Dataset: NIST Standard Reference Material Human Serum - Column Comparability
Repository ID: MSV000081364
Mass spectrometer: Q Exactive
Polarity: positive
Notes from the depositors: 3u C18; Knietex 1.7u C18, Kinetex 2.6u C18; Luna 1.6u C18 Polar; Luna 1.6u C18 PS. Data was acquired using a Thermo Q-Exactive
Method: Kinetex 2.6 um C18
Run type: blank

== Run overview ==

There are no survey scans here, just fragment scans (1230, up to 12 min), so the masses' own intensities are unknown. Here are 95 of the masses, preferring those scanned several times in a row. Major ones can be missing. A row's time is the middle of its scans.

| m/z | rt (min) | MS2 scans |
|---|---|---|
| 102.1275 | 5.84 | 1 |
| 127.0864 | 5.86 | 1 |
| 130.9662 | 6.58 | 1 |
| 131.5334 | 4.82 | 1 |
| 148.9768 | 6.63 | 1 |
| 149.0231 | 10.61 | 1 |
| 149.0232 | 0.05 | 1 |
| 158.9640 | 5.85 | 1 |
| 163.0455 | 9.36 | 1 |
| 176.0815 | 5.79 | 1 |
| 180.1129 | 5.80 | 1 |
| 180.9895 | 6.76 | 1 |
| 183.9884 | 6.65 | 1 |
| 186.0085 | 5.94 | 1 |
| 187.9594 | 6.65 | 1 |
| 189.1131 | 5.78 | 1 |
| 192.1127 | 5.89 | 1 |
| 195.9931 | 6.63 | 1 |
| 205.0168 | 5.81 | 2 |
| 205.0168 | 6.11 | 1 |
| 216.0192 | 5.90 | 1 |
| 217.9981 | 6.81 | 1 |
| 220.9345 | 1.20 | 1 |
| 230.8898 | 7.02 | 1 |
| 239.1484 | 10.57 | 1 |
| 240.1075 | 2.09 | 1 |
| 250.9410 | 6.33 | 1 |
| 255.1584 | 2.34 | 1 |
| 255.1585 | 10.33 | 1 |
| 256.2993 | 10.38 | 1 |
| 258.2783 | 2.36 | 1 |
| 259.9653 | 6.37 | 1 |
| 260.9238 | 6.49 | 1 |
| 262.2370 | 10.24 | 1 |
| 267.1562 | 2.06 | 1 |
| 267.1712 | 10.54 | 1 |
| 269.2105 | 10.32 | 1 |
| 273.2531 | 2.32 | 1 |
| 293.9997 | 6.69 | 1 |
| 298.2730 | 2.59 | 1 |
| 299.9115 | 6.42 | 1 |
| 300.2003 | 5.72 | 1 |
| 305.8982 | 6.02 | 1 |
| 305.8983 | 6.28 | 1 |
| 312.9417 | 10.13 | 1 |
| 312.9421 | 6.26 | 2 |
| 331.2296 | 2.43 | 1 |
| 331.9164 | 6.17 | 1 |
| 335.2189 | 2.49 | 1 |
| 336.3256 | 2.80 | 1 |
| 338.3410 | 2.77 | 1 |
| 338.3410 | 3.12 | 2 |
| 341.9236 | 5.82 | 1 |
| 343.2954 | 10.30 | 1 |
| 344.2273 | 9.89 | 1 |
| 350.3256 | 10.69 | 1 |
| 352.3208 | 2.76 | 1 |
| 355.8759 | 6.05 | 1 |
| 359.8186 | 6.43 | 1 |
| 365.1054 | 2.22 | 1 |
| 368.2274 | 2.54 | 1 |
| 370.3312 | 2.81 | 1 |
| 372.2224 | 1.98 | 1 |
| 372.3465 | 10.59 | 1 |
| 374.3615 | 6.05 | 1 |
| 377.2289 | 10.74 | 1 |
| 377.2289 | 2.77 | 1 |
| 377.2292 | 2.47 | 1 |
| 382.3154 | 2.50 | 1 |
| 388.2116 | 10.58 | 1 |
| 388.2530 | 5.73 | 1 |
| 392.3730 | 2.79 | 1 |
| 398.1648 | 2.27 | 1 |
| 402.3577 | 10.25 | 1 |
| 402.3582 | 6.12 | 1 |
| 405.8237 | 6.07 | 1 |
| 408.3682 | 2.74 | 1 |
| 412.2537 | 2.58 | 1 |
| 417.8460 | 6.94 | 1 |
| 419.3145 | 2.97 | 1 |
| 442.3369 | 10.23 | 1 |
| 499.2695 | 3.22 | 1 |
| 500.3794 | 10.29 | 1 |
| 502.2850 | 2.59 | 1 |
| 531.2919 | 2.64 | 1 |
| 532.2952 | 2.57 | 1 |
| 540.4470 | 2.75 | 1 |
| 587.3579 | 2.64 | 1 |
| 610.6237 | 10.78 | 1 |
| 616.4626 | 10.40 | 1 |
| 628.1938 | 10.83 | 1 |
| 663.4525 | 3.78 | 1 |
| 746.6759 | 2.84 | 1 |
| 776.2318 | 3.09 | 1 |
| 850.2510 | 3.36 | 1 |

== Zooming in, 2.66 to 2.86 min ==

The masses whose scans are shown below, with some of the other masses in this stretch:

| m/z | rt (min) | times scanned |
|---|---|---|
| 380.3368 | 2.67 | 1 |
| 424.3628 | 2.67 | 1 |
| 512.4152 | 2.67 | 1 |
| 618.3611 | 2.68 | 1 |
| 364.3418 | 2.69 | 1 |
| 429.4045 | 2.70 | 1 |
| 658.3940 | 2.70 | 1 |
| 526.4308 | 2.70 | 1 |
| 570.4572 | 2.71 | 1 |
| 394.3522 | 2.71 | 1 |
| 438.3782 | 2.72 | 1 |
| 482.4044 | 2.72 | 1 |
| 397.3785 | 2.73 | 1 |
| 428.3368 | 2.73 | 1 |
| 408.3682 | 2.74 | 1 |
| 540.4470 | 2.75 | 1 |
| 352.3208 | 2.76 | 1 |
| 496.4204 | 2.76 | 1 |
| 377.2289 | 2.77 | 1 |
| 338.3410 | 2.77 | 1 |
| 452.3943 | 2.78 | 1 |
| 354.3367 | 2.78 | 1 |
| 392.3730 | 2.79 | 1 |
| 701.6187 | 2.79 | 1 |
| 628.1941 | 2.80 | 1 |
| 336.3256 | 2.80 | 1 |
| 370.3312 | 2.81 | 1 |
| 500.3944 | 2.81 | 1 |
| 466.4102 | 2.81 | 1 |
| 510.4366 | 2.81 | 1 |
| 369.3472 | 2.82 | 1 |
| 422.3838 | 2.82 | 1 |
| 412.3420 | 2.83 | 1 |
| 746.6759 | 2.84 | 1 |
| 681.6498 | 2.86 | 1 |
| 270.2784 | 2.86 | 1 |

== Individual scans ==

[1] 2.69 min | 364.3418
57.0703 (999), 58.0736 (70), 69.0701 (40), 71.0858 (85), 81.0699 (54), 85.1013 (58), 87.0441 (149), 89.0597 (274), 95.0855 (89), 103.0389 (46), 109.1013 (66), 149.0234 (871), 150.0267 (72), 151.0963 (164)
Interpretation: Likely formula C20H42O4 ([M+NH4]+, ion C20H46NO4+).
Peak formulas, by exact mass: 57.0703 C4H9+; 69.0701 C5H9+; 71.0858 C5H11+; 81.0699 C6H9+; 85.1013 C6H13+; 87.0441 C4H7O2+; 95.0855 C7H11+; 103.0389 C4H7O3+; 109.1013 C8H13+; 151.0963 C6H15O4+
Candidates for C20H42O4 [M+NH4]+, with the chance of each: 48% 2-[2-(2-tetradecoxyethoxy)ethoxy]ethanol, CCCCCCCCCCCCCCOCCOCCOCCO; 4% 2-[2-(2-tetradecan-2-yloxyethoxy)ethoxy]ethanol, CCCCCCCCCCCCC(C)OCCOCCOCCO; 48% other

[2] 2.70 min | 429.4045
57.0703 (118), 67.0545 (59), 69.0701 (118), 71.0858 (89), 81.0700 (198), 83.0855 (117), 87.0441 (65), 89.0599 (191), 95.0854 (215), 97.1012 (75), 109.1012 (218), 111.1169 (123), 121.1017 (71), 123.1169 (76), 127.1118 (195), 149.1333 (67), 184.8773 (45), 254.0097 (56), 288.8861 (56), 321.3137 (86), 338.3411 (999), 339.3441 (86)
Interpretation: Ion formula C25H53N2O3+; adduct and structure open.
Peak formulas, by exact mass: 57.0703 C4H9+; 67.0545 C5H7+; 69.0701 C5H9+; 71.0858 C5H11+; 81.0700 C6H9+; 83.0855 C6H11+; 87.0441 C4H7O2+; 95.0854 C7H11+; 97.1012 C7H13+; 109.1012 C8H13+; 111.1169 C8H15+; 121.1017 C9H13+; 123.1169 C9H15+; 127.1118 C8H15O+; 149.1333 C11H17+; 321.3137 C22H41O+; 338.3411 C22H44NO+ loss of C3H9NO2

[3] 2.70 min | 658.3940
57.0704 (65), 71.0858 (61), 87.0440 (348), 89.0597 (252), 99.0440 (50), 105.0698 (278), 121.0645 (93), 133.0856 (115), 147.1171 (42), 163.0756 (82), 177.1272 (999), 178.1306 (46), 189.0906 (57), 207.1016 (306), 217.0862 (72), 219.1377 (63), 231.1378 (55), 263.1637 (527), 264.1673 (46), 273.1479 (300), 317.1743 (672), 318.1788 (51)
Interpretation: Best ion formula, uncertain: C37H56NO9+.
Peak formulas, by exact mass: 57.0704 C4H9+; 71.0858 C5H11+; 87.0440 C4H7O2+; 99.0440 C5H7O2+; 105.0698 C8H9+; 121.0645 C8H9O+; 147.1171 C11H15+; 163.0756 C10H11O2+; 177.1272 C12H17O+; 189.0906 C12H13O2+; 207.1016 C12H15O3+; 217.0862 C13H13O3+; 219.1377 C14H19O2+; 231.1378 C15H19O2+; 263.1637 C16H23O3+; 273.1479 C17H21O3+; 317.1743 C19H25O4+

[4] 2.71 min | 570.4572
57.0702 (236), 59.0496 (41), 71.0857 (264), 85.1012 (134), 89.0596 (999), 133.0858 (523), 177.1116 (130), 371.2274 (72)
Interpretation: Tentatively CCCCCCCCCCCCCOCCOCCOCCOCCOCCOCCOCCOCCO or a related isomer (C29H60O9, [M+NH4]+).
Peak formulas, by exact mass: 57.0702 C4H9+; 59.0496 C3H7O+; 71.0857 C5H11+; 85.1012 C6H13+; 89.0596 C4H9O2+; 133.0858 C6H13O3+; 177.1116 C8H17O4+; 371.2274 C16H35O9+
Candidates for C29H60O9 [M+NH4]+, with the chance of each: 41% CCCCCCCCCCCCCOCCOCCOCCOCCOCCOCCOCCOCCO; 10% CC(C)CCCCCCCCCCOCCOCCOCCOCCOCCOCCOCCOCCO; 49% other

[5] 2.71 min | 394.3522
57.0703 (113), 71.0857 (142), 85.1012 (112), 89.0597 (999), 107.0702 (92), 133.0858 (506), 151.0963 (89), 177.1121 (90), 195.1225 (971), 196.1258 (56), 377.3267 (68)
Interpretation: Likely formula C21H44O5 ([M+NH4]+, ion C21H48NO5+).
Peak formulas, by exact mass: 57.0703 C4H9+; 71.0857 C5H11+; 85.1012 C6H13+; 107.0702 C4H11O3+; 151.0963 C6H15O4+; 195.1225 C8H19O5+; 377.3267 C21H45O5+ loss of NH3

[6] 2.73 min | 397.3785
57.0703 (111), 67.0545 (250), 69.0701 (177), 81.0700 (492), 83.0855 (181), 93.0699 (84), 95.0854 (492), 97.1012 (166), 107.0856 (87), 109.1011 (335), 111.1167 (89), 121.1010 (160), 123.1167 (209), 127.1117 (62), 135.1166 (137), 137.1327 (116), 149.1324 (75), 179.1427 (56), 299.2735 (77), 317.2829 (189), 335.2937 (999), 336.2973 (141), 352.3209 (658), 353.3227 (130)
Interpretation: Neutral losses: C2H7N to 352.3209. Ranked ion formulas (unconfirmed): C24H49N2O2+ 0.13. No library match.

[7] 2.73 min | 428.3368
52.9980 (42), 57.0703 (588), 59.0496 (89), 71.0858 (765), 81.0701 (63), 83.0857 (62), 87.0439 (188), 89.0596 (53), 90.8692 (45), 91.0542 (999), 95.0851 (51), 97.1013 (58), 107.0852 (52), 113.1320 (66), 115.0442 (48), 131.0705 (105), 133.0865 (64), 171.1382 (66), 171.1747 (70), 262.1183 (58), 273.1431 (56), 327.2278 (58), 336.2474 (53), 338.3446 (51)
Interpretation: Likely formula C24H42O5 ([M+NH4]+, ion C24H46NO5+).
Peak formulas, by exact mass: 57.0703 C4H9+; 59.0496 C3H7O+; 71.0858 C5H11+; 81.0701 C6H9+; 83.0857 C6H11+; 87.0439 C4H7O2+; 91.0542 C7H7+; 95.0851 C7H11+; 97.1013 C7H13+; 107.0852 C8H11+; 113.1320 C8H17+; 131.0705 C6H11O3+; 171.1382 C10H19O2+; 171.1747 C11H23O+

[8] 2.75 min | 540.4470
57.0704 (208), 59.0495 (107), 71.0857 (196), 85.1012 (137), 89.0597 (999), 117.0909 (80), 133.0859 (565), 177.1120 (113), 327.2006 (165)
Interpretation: Likely formula C28H58O8 ([M+NH4]+, ion C28H62NO8+). Likely class: Organooxygen compounds.
Peak formulas, by exact mass: 57.0704 C4H9+; 59.0495 C3H7O+; 71.0857 C5H11+; 85.1012 C6H13+; 117.0909 C6H13O2+; 327.2006 C14H31O8+
Candidates for C28H58O8 [M+NH4]+, with the chance of each: 48% CCCCCCCCCCCCCCOCCOCCOCCOCCOCCOCCOCCO; 52% other

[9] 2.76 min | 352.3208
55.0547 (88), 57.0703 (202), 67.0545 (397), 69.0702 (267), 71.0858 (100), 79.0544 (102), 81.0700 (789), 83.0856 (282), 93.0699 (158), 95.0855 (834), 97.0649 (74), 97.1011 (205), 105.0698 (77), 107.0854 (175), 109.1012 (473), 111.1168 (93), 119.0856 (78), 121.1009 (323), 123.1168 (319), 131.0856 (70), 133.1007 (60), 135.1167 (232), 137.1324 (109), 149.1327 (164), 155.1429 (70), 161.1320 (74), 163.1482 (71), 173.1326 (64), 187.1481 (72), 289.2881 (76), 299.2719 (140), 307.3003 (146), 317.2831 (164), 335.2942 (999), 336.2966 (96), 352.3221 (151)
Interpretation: Ion formula C22H42NO2+; adduct and structure open.
Peak formulas, by exact mass: 55.0547 C4H7+; 57.0703 C4H9+; 67.0545 C5H7+; 69.0702 C5H9+; 71.0858 C5H11+; 79.0544 C6H7+; 81.0700 C6H9+; 83.0856 C6H11+; 93.0699 C7H9+; 95.0855 C7H11+; 97.0649 C6H9O+; 97.1011 C7H13+; 105.0698 C8H9+; 107.0854 C8H11+; 109.1012 C8H13+; 111.1168 C8H15+; 119.0856 C9H11+; 121.1009 C9H13+; 123.1168 C9H15+; 131.0856 C10H11+; 133.1007 C10H13+; 135.1167 C10H15+; 137.1324 C10H17+; 149.1327 C11H17+; 155.1429 C10H19O+; 161.1320 C12H17+; 163.1482 C12H19+; 173.1326 C13H17+; 187.1481 C14H19+; 289.2881 C21H37+ loss of CH5NO2; 299.2719 C22H35+ loss of 2 H2O + NH3; 307.3003 C21H39O+ loss of CH3NO; 317.2831 C22H37O+ loss of H2O + NH3; 335.2942 C22H39O2+ loss of NH3; 352.3221 precursor

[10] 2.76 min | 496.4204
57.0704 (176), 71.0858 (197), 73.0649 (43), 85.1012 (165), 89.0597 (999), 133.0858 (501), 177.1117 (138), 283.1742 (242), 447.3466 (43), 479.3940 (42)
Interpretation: Tentatively 3,6,9,12,15,18-Hexaoxadotriacontan-1-ol, CCCCCCCCCCCCCCOCCOCCOCCOCCOCCOCCO or a related isomer (C26H54O7, [M+NH4]+). Likely class: Organooxygen compounds.
Peak formulas, by exact mass: 57.0704 C4H9+; 71.0858 C5H11+; 73.0649 C4H9O+; 85.1012 C6H13+; 283.1742 C12H27O7+; 479.3940 C26H55O7+ loss of NH3

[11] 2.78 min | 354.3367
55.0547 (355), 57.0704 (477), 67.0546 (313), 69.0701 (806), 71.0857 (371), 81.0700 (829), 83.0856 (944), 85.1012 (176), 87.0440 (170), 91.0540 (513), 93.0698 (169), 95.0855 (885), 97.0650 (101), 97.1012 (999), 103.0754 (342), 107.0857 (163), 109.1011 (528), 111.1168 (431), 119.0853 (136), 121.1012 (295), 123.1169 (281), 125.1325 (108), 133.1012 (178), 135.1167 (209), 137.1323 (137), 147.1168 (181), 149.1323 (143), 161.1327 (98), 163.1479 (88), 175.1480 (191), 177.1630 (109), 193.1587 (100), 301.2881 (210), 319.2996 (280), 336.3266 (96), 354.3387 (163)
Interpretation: Ion formula C22H44NO2+; adduct and structure open.
Peak formulas, by exact mass: 55.0547 C4H7+; 57.0704 C4H9+; 67.0546 C5H7+; 69.0701 C5H9+; 71.0857 C5H11+; 81.0700 C6H9+; 83.0856 C6H11+; 85.1012 C6H13+; 87.0440 C4H7O2+; 91.0540 C7H7+; 93.0698 C7H9+; 95.0855 C7H11+; 97.0650 C6H9O+; 97.1012 C7H13+; 103.0754 C5H11O2+; 107.0857 C8H11+; 109.1011 C8H13+; 111.1168 C8H15+; 119.0853 C9H11+; 121.1012 C9H13+; 123.1169 C9H15+; 125.1325 C9H17+; 133.1012 C10H13+; 135.1167 C10H15+; 137.1323 C10H17+; 147.1168 C11H15+; 149.1323 C11H17+; 161.1327 C12H17+; 163.1479 C12H19+; 175.1480 C13H19+; 177.1630 C13H21+; 193.1587 C13H21O+; 301.2881 C22H37+ loss of 2 H2O + NH3; 319.2996 C22H39O+ loss of H2O + NH3; 336.3266 C22H42NO+ loss of H2O; 354.3387 precursor

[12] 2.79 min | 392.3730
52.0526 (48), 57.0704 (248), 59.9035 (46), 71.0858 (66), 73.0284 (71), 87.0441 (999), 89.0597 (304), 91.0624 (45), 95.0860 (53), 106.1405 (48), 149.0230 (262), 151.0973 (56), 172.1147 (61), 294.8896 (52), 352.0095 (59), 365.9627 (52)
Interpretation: Formula: undetermined. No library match.

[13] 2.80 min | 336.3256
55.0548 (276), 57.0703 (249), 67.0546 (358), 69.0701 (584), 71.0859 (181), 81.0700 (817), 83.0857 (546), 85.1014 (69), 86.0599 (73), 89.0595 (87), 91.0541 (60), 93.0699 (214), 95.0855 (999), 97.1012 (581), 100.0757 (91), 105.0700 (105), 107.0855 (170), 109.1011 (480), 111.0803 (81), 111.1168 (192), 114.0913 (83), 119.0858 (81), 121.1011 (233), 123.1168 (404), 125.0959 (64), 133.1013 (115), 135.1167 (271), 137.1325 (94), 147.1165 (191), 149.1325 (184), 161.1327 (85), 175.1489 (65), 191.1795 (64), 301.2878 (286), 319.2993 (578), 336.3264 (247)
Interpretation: Ion formula C22H42NO+; adduct and structure open.
Peak formulas, by exact mass: 55.0548 C4H7+; 57.0703 C4H9+; 67.0546 C5H7+; 69.0701 C5H9+; 71.0859 C5H11+; 81.0700 C6H9+; 83.0857 C6H11+; 85.1014 C6H13+; 86.0599 C4H8NO+; 91.0541 C7H7+; 93.0699 C7H9+; 95.0855 C7H11+; 97.1012 C7H13+; 100.0757 C5H10NO+; 105.0700 C8H9+; 107.0855 C8H11+; 109.1011 C8H13+; 111.0803 C7H11O+; 111.1168 C8H15+; 114.0913 C6H12NO+; 119.0858 C9H11+; 121.1011 C9H13+; 123.1168 C9H15+; 125.0959 C8H13O+; 133.1013 C10H13+; 135.1167 C10H15+; 137.1325 C10H17+; 147.1165 C11H15+; 149.1325 C11H17+; 161.1327 C12H17+; 175.1489 C13H19+; 191.1795 C14H23+; 301.2878 C22H37+ loss of H2O + NH3; 319.2993 C22H39O+ loss of NH3; 336.3264 precursor

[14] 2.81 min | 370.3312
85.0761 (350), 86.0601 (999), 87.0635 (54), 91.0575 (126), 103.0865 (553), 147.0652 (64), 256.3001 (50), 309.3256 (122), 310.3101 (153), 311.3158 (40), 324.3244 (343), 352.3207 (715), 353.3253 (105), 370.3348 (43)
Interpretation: Ion formula C22H44NO3+; adduct and structure open.
Peak formulas, by exact mass: 86.0601 C4H8NO+; 256.3001 C17H38N+; 310.3101 C20H40NO+ loss of C2H4O2; 324.3244 C21H42NO+ loss of CH2O2; 352.3207 C22H42NO2+ loss of H2O; 370.3348 precursor

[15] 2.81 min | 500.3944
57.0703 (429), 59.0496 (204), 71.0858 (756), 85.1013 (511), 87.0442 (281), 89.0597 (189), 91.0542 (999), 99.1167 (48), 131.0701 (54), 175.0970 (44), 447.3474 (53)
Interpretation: Best ion formula, uncertain: C28H54NO6+. The call may need more than this one scan.
Peak formulas, by exact mass: 57.0703 C4H9+; 59.0496 C3H7O+; 71.0858 C5H11+; 85.1013 C6H13+; 87.0442 C4H7O2+; 91.0542 C7H7+; 99.1167 C7H15+; 131.0701 C6H11O3+; 175.0970 C8H15O4+; 447.3474 C28H47O4+ loss of 2 H2O + NH3

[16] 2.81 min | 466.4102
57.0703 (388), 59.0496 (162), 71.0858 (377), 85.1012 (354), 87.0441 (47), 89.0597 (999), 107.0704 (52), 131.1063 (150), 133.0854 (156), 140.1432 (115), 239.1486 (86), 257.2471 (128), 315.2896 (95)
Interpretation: Tentatively CCCCCCCCCCCCCCCOCCOCCOCCOCCOCCO or a related isomer (C25H52O6, [M+NH4]+). Likely class: Organooxygen compounds.
Peak formulas, by exact mass: 57.0703 C4H9+; 59.0496 C3H7O+; 71.0858 C5H11+; 85.1012 C6H13+; 87.0441 C4H7O2+; 107.0704 C4H11O3+; 131.1063 C7H15O2+; 239.1486 C10H23O6+
Candidates for C25H52O6 [M+NH4]+, with the chance of each: 12% CCCCCCCCCCCCCCCOCCOCCOCCOCCOCCO; 5% CCCCCCCCCCCCCOCC(C)OCC(C)OCCOCCOCCO; 83% other

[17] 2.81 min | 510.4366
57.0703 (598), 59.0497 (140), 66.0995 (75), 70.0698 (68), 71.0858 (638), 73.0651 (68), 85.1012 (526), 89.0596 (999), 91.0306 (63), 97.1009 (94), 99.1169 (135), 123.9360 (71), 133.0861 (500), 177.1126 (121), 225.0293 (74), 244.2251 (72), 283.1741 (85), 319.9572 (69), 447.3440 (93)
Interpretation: Tentatively CCCCCCCCCCCCCCCOCCOCCOCCOCCOCCOCCO or a related isomer (C27H56O7, [M+NH4]+).
Peak formulas, by exact mass: 57.0703 C4H9+; 59.0497 C3H7O+; 71.0858 C5H11+; 73.0651 C4H9O+; 85.1012 C6H13+; 97.1009 C7H13+; 99.1169 C7H15+; 283.1741 C12H27O7+

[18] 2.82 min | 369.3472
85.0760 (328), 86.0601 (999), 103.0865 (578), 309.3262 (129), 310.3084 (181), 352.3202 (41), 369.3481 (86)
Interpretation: Likely formula C22H44N2O2 ([M+H]+, ion C22H45N2O2+).
Peak formulas, by exact mass: 85.0760 C4H9N2+; 86.0601 C4H8NO+; 103.0865 C4H11N2O+; 309.3262 C20H41N2+ loss of C2H4O2; 310.3084 C20H40NO+ loss of C2H5NO; 352.3202 C22H42NO2+ loss of NH3; 369.3481 precursor
Candidates for C22H44N2O2 [M+H]+, with the chance of each: 17% CCCCCCCCCCCCCCCCCC(=O)NCCNC(C)=O (in silico); 83% other

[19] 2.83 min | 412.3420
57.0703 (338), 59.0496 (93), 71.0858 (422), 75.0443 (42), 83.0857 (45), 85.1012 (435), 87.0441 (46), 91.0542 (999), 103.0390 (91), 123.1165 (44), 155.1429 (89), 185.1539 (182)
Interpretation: Likely formula C24H42O4 ([M+NH4]+, ion C24H46NO4+).
Peak formulas, by exact mass: 57.0703 C4H9+; 59.0496 C3H7O+; 71.0858 C5H11+; 75.0443 C3H7O2+; 83.0857 C6H11+; 85.1012 C6H13+; 87.0441 C4H7O2+; 91.0542 C7H7+; 103.0390 C4H7O3+; 123.1165 C9H15+; 155.1429 C10H19O+; 185.1539 C11H21O2+

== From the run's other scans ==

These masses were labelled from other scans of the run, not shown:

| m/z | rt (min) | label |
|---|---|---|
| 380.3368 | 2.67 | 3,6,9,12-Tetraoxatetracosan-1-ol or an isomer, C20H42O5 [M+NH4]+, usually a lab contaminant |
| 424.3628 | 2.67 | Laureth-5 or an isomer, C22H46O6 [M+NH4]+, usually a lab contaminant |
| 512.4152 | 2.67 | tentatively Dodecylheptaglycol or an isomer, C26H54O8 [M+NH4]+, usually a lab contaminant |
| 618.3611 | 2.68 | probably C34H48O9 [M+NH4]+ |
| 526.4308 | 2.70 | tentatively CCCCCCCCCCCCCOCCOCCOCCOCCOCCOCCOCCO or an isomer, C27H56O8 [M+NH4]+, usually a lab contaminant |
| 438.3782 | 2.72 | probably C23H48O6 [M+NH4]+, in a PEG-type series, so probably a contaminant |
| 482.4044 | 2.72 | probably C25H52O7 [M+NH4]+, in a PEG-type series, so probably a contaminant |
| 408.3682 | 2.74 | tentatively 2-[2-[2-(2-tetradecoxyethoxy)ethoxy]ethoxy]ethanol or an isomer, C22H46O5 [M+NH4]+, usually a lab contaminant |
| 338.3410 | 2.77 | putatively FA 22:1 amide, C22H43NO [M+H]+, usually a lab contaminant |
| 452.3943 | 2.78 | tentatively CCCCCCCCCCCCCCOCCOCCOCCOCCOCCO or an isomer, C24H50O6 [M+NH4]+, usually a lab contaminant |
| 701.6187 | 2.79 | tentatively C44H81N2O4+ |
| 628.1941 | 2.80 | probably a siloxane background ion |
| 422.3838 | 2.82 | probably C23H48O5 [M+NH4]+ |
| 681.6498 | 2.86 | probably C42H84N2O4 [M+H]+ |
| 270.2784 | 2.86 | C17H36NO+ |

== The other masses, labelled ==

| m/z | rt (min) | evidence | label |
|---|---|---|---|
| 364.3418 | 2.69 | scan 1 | probably C20H42O4 [M+NH4]+, in a PEG-type series, so probably a contaminant |
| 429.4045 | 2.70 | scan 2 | C25H53N2O3+ |
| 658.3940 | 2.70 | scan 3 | tentatively C37H56NO9+ |
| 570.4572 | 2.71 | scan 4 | tentatively CCCCCCCCCCCCCOCCOCCOCCOCCOCCOCCOCCOCCO or an isomer, C29H60O9 [M+NH4]+, usually a lab contaminant |
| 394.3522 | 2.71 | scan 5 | probably C21H44O5 [M+NH4]+, in a PEG-type series, so probably a contaminant |
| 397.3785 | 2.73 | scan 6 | unassigned |
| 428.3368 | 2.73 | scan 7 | probably C24H42O5 [M+NH4]+ |
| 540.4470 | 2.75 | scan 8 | probably C28H58O8 [M+NH4]+, in a PEG-type series, so probably a contaminant |
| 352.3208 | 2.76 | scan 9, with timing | probably [M+H-NH3]+ of the molecule that gives 369.3472 (C22H44N2O2) |
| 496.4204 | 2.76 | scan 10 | tentatively 3,6,9,12,15,18-Hexaoxadotriacontan-1-ol or an isomer, C26H54O7 [M+NH4]+, usually a lab contaminant |
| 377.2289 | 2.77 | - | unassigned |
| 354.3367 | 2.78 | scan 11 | C22H44NO2+ |
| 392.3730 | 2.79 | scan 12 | unassigned |
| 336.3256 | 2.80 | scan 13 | C22H42NO+ |
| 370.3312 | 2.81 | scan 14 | C22H44NO3+ |
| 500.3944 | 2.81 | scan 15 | tentatively C28H54NO6+ |
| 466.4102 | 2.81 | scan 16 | tentatively CCCCCCCCCCCCCCCOCCOCCOCCOCCOCCO or an isomer, C25H52O6 [M+NH4]+, usually a lab contaminant |
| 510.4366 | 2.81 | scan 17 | tentatively CCCCCCCCCCCCCCCOCCOCCOCCOCCOCCOCCO or an isomer, C27H56O7 [M+NH4]+, usually a lab contaminant |
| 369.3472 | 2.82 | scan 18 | probably C22H44N2O2 [M+H]+ |
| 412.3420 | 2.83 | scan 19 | probably C24H42O4 [M+NH4]+ |
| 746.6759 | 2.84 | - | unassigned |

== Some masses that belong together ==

- At 2.82 min, 2 masses probably come from one molecule, C22H44N2O2: 369.3472 [M+H]+ and 352.3208 [M+H-NH3]+.